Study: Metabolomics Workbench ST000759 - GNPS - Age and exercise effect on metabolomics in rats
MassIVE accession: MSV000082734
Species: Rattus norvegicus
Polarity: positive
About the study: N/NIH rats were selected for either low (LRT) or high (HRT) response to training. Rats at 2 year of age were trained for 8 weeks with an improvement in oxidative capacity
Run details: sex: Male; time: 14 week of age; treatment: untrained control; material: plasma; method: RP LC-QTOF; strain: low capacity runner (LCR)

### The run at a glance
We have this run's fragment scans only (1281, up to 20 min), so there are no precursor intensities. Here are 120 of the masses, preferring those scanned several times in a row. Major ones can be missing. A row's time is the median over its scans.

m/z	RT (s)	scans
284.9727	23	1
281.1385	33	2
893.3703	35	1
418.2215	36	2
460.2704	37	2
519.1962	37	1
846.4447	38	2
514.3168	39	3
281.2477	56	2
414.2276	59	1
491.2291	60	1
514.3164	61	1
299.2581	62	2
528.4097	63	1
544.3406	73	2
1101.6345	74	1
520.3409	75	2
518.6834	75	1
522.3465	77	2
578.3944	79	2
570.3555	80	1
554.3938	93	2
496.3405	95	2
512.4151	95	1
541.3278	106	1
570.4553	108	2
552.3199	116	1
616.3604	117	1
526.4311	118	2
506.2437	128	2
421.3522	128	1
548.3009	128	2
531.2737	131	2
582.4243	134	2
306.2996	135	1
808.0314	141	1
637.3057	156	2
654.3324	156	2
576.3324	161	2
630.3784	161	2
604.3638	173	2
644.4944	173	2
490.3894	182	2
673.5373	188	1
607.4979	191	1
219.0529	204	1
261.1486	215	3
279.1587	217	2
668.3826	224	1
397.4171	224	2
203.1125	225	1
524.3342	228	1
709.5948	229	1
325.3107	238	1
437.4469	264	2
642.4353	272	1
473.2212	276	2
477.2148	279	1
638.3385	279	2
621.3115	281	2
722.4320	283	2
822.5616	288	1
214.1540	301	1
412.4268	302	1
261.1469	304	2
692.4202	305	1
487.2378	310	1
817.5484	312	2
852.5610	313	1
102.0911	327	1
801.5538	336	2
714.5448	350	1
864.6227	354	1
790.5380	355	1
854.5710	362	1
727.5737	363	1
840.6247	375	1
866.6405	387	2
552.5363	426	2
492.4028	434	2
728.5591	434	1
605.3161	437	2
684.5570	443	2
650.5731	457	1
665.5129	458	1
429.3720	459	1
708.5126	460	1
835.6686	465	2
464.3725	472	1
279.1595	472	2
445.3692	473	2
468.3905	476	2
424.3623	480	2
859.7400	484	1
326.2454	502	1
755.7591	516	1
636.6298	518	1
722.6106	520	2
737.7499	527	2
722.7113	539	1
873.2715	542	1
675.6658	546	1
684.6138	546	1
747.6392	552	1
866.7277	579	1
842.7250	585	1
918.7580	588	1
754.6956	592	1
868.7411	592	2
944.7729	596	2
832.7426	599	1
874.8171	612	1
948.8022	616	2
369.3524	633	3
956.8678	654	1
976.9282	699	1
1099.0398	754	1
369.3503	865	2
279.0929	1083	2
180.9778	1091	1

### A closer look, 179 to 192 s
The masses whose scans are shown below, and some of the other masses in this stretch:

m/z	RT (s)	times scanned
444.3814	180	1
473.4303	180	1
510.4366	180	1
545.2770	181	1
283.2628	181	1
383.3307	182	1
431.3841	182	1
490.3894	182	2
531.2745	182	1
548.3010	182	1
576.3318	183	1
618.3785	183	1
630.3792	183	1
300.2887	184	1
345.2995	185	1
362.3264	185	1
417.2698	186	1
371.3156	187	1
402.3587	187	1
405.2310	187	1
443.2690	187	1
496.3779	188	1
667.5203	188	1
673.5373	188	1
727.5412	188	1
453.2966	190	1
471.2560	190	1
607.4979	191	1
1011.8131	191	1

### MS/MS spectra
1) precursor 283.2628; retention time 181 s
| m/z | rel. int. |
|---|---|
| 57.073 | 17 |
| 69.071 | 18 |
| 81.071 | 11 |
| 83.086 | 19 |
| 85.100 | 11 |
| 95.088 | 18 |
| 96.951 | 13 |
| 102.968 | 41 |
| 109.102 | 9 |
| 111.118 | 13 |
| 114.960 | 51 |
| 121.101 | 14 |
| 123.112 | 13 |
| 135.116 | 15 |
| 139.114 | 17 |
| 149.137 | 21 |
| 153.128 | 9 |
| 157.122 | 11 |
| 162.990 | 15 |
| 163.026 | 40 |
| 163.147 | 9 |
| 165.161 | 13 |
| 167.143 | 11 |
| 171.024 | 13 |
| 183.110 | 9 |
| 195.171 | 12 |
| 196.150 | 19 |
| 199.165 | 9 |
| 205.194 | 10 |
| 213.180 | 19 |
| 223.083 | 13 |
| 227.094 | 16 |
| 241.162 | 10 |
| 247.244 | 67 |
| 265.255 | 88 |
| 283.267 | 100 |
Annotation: Small ions: 111.118 C8H15+, 109.102 C8H13+, 85.100 C6H13+, 83.086 C6H11+, 81.071 C6H9+, 69.071 C5H9+. No confident formula. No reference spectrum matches.

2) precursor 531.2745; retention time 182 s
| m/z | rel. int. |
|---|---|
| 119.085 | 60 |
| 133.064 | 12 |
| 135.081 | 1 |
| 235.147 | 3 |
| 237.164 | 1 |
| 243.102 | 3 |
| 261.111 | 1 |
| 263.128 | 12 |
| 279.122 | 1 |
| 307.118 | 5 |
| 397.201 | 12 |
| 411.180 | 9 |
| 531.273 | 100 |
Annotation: Tentative composition C33H39O6+. Another ion of the same compound would help confirm this.
Annotated peaks:
  119.085 C9H11+
  133.064 C9H9O+
  235.147 C18H19+
  243.102 C15H15O3+
  263.128 C15H19O4+
  307.118 C16H19O6+
  397.201 C24H29O5+ (C9H10O lost)
  411.180 C24H27O6+ (C9H12 lost)
  531.273 precursor

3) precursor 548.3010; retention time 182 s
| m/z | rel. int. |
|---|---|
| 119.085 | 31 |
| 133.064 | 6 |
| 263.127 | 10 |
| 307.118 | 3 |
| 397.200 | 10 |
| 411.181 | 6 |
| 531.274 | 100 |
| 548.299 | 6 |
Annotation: Ion C33H42NO6+, likely [M+NH4]+ of C33H38O6; structure open.
Annotated peaks:
  119.085 C9H11+
  133.064 C9H9O+
  263.127 C15H19O4+
  397.200 C24H29O5+ (C9H13NO lost)
  411.181 C24H27O6+ (C9H15N lost)
  531.274 C33H39O6+ (NH3 lost)
  548.299 precursor

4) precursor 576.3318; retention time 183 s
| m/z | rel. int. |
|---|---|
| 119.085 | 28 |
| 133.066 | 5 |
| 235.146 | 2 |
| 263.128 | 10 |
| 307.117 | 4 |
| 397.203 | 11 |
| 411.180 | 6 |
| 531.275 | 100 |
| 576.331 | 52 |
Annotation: Mass differences fit C2H7N to 531.275. Small ions: 119.085 C9H11+. Candidate ion formulas, none certain: C28H51NO9P+ 0.32. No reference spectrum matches.

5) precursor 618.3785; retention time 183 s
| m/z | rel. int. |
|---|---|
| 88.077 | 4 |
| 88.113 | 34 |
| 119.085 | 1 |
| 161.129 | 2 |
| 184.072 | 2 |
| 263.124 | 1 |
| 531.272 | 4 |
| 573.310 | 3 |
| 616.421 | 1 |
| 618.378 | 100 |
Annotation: Small ions: 88.113 C5H14N+, 88.077 C4H10NO+. No confident formula. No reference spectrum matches.

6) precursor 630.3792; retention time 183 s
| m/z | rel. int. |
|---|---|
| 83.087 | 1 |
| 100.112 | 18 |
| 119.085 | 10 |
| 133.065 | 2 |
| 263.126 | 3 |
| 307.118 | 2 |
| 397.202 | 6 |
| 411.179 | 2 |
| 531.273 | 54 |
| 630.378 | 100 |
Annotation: Small ions: 119.085 C9H11+, 100.112 C6H14N+. Candidate ion formulas, none certain: C32H57NO9P+ 0.20; C39H52NO6+ 0.14. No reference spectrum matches.

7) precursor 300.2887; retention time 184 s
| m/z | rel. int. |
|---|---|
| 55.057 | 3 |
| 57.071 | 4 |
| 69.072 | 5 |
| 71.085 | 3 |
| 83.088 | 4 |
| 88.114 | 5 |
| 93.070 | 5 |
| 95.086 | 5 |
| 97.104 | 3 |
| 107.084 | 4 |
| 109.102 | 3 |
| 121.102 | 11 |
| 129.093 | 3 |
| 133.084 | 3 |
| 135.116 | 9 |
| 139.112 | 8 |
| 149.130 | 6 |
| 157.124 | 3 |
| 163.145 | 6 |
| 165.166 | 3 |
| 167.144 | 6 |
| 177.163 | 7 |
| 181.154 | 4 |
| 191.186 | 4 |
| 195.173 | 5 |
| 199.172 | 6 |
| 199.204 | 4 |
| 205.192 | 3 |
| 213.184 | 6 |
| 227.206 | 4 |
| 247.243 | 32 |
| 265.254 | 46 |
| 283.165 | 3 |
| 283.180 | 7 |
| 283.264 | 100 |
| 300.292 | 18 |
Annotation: Ion formula C18H38NO2+; adduct and structure open.
Annotated peaks:
  93.070 C7H9+
  95.086 C7H11+
  121.102 C9H13+
  135.116 C10H15+
  139.112 C9H15O+
  199.204 C13H27O+ (C5H11NO lost)
  213.184 C13H25O2+ (C5H13N lost)
  247.243 C18H31+ (2 H2O + NH3 lost)
  265.254 C18H33O+ (H2O + NH3 lost)
  283.264 C18H35O2+ (NH3 lost)
  300.292 precursor

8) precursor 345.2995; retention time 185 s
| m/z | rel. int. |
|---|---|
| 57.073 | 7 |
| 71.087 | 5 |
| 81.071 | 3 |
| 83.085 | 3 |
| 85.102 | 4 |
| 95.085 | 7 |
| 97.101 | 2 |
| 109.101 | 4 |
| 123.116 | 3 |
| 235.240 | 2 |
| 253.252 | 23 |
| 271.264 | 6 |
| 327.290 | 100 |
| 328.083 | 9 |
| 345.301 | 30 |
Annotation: Ion formula C20H41O4+; adduct and structure open.
Annotated peaks:
  71.087 C5H11+
  95.085 C7H11+
  253.252 C17H33O+ (C3H8O3 lost)
  271.264 C17H35O2+ (C3H6O2 lost)
  327.290 C20H39O3+ (H2O lost)
  345.301 precursor

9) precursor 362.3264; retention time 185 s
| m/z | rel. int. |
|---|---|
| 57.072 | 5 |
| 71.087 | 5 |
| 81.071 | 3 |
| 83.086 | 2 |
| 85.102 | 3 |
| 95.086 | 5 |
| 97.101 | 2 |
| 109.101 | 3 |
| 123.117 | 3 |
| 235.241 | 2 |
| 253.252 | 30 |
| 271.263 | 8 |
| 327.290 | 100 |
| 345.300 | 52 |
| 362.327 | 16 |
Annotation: Probably MG 17:0, C20H40O4, as [M+NH4]+.
Annotated peaks:
  71.087 C5H11+
  95.086 C7H11+
  253.252 C17H33O+
  271.263 C17H35O2+ (C3H9NO2 lost)
  327.290 C20H39O3+ (H2O + NH3 lost)
  345.300 C20H41O4+ (NH3 lost)
  362.327 precursor

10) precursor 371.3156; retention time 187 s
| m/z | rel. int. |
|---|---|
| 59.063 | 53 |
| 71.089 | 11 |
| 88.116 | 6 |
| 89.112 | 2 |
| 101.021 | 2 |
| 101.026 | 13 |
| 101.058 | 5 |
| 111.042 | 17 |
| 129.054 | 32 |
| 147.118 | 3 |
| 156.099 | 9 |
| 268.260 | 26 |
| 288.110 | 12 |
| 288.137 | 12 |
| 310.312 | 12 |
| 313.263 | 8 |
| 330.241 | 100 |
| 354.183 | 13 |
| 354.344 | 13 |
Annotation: Tentative composition C22H43O4+. A better scan would help confirm this.

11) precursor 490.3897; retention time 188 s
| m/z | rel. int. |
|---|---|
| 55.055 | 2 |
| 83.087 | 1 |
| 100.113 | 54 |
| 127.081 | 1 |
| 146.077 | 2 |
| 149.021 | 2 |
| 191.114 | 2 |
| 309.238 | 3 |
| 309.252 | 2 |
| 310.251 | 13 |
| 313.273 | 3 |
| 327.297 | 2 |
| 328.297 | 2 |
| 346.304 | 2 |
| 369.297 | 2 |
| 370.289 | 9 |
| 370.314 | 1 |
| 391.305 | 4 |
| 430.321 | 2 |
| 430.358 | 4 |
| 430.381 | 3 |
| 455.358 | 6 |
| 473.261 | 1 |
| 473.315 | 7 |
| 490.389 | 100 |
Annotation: Tentative composition C30H52NO4+.
Annotated peaks:
  100.113 C6H14N+
  313.273 C19H37O3+ (C11H15NO lost)
  370.289 C25H38O2+•
  490.389 precursor

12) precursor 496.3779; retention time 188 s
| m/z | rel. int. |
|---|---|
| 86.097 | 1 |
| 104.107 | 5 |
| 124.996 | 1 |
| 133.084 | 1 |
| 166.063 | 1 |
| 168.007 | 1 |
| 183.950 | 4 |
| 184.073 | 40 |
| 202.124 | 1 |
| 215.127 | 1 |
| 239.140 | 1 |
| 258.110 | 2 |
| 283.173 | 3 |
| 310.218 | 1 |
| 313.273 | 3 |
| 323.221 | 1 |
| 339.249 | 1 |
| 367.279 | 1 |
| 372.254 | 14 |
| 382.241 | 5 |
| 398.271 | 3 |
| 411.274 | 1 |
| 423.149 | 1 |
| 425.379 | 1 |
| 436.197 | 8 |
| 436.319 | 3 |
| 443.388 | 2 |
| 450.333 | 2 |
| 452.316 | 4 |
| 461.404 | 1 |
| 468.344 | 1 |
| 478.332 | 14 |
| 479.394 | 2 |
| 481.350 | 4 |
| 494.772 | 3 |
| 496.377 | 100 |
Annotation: [M+H]+ of C25H54NO6P; probably 1-O-hexadecyl-2-C-methyl-3-phosphatidylcholine, CCCCCCCCCCCCCCCCOCC(C)(O)COP(=O)([O-])OCC[N+](C)(C)C or a near isomer.
Chance of each structure for C25H54NO6P [M+H]+:
  1-O-hexadecyl-2-C-methyl-3-phosphatidylcholine, CCCCCCCCCCCCCCCCOCC(C)(O)COP(=O)([O-])OCC[N+](C)(C)C (31%)
  1-O-Hexadecyl-2-O-methyl-rac-glycero-3-phosphocholine, CCCCCCCCCCCCCCCCOCC(COP(=O)([O-])OCC[N+](C)(C)C)OC (4%)
  not listed (65%)
Annotated peaks:
  104.107 C5H14NO+
  184.073 C5H15NO4P+
  258.110 C8H21NO6P+
  313.273 C19H37O3+
  372.254 C16H39NO6P+ (C9H16 lost)
  436.319 C22H47NO5P+ (C3H8O lost)
  450.333 C23H49NO5P+ (C2H6O lost)
  452.316 C22H47NO6P+ (C3H8 lost)
  496.377 precursor

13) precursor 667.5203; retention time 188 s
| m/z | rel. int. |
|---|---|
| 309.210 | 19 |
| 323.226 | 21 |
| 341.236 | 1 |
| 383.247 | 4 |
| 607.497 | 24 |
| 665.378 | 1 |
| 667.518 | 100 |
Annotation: Mass differences fit C2H4O2 to 607.497. Candidate ion formulas, none certain: C36H77O6P2+ 0.25. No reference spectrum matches.

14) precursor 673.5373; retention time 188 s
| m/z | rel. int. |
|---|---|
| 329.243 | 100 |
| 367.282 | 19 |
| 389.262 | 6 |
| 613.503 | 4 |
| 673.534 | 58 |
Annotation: Candidate ion formulas, none certain: C37H73N2O8+ 0.23. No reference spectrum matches.

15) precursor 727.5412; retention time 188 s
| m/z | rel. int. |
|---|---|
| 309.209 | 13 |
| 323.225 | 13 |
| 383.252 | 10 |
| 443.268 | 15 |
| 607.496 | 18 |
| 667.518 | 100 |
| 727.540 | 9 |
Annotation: Mass differences fit C2H4O2 to 667.518. Candidate ion formulas, none certain: C38H81O8P2+ 0.14; C40H76N2O7P+ 0.13. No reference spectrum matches.

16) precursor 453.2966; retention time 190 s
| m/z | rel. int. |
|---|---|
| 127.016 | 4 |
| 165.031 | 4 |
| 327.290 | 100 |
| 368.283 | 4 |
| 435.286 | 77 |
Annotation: Ion C22H46O7P+, likely [M+H]+ of C22H45O7P; structure open. Class: Glycerophospholipids.
Chance of each structure for C22H45O7P [M+H]+:
  CCCCCCCCCCCCCCCCC(=O)OCC(O)COP(=O)(OC)OC (in silico) (15%)
  not listed (85%)
Annotated peaks:
  165.031 C5H10O4P+
  327.290 C20H39O3+ (C2H7O4P lost)
  435.286 C22H44O6P+ (H2O lost)

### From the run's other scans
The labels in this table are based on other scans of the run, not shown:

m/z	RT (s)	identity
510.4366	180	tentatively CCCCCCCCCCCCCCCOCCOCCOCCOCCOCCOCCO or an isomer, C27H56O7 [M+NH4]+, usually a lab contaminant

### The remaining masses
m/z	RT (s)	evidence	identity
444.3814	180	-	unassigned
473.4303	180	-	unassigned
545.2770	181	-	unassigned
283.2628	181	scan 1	unassigned
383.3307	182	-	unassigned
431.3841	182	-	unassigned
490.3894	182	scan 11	tentatively C30H52NO4+
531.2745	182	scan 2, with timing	probably [M+H]+ of the molecule that gives 548.3010 (C33H38O6)
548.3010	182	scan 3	probably C33H38O6 [M+NH4]+
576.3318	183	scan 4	unassigned
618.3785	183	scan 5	unassigned
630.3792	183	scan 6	unassigned
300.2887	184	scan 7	C18H38NO2+
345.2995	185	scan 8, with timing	probably [M+H]+ of the molecule that gives 362.3264 (likely MG 17:0)
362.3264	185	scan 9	likely MG 17:0, C20H40O4 [M+NH4]+
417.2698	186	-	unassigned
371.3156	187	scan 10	tentatively C22H43O4+
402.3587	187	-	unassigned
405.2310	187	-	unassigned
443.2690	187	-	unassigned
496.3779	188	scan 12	likely 1-O-hexadecyl-2-C-methyl-3-phosphatidylcholine or an isomer, C25H54NO6P [M+H]+
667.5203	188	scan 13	unassigned
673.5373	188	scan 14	unassigned
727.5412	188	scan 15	unassigned
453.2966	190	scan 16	probably C22H45O7P [M+H]+
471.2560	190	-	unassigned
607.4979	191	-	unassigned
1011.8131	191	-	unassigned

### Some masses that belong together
- At 182 s, 2 masses probably come from one molecule, C33H38O6: 548.3010 [M+NH4]+ and 531.2745 [M+H]+.
- At 185 s, 2 masses probably come from one molecule, likely MG 17:0 (C20H40O4): 362.3264 [M+NH4]+ and 345.2995 [M+H]+.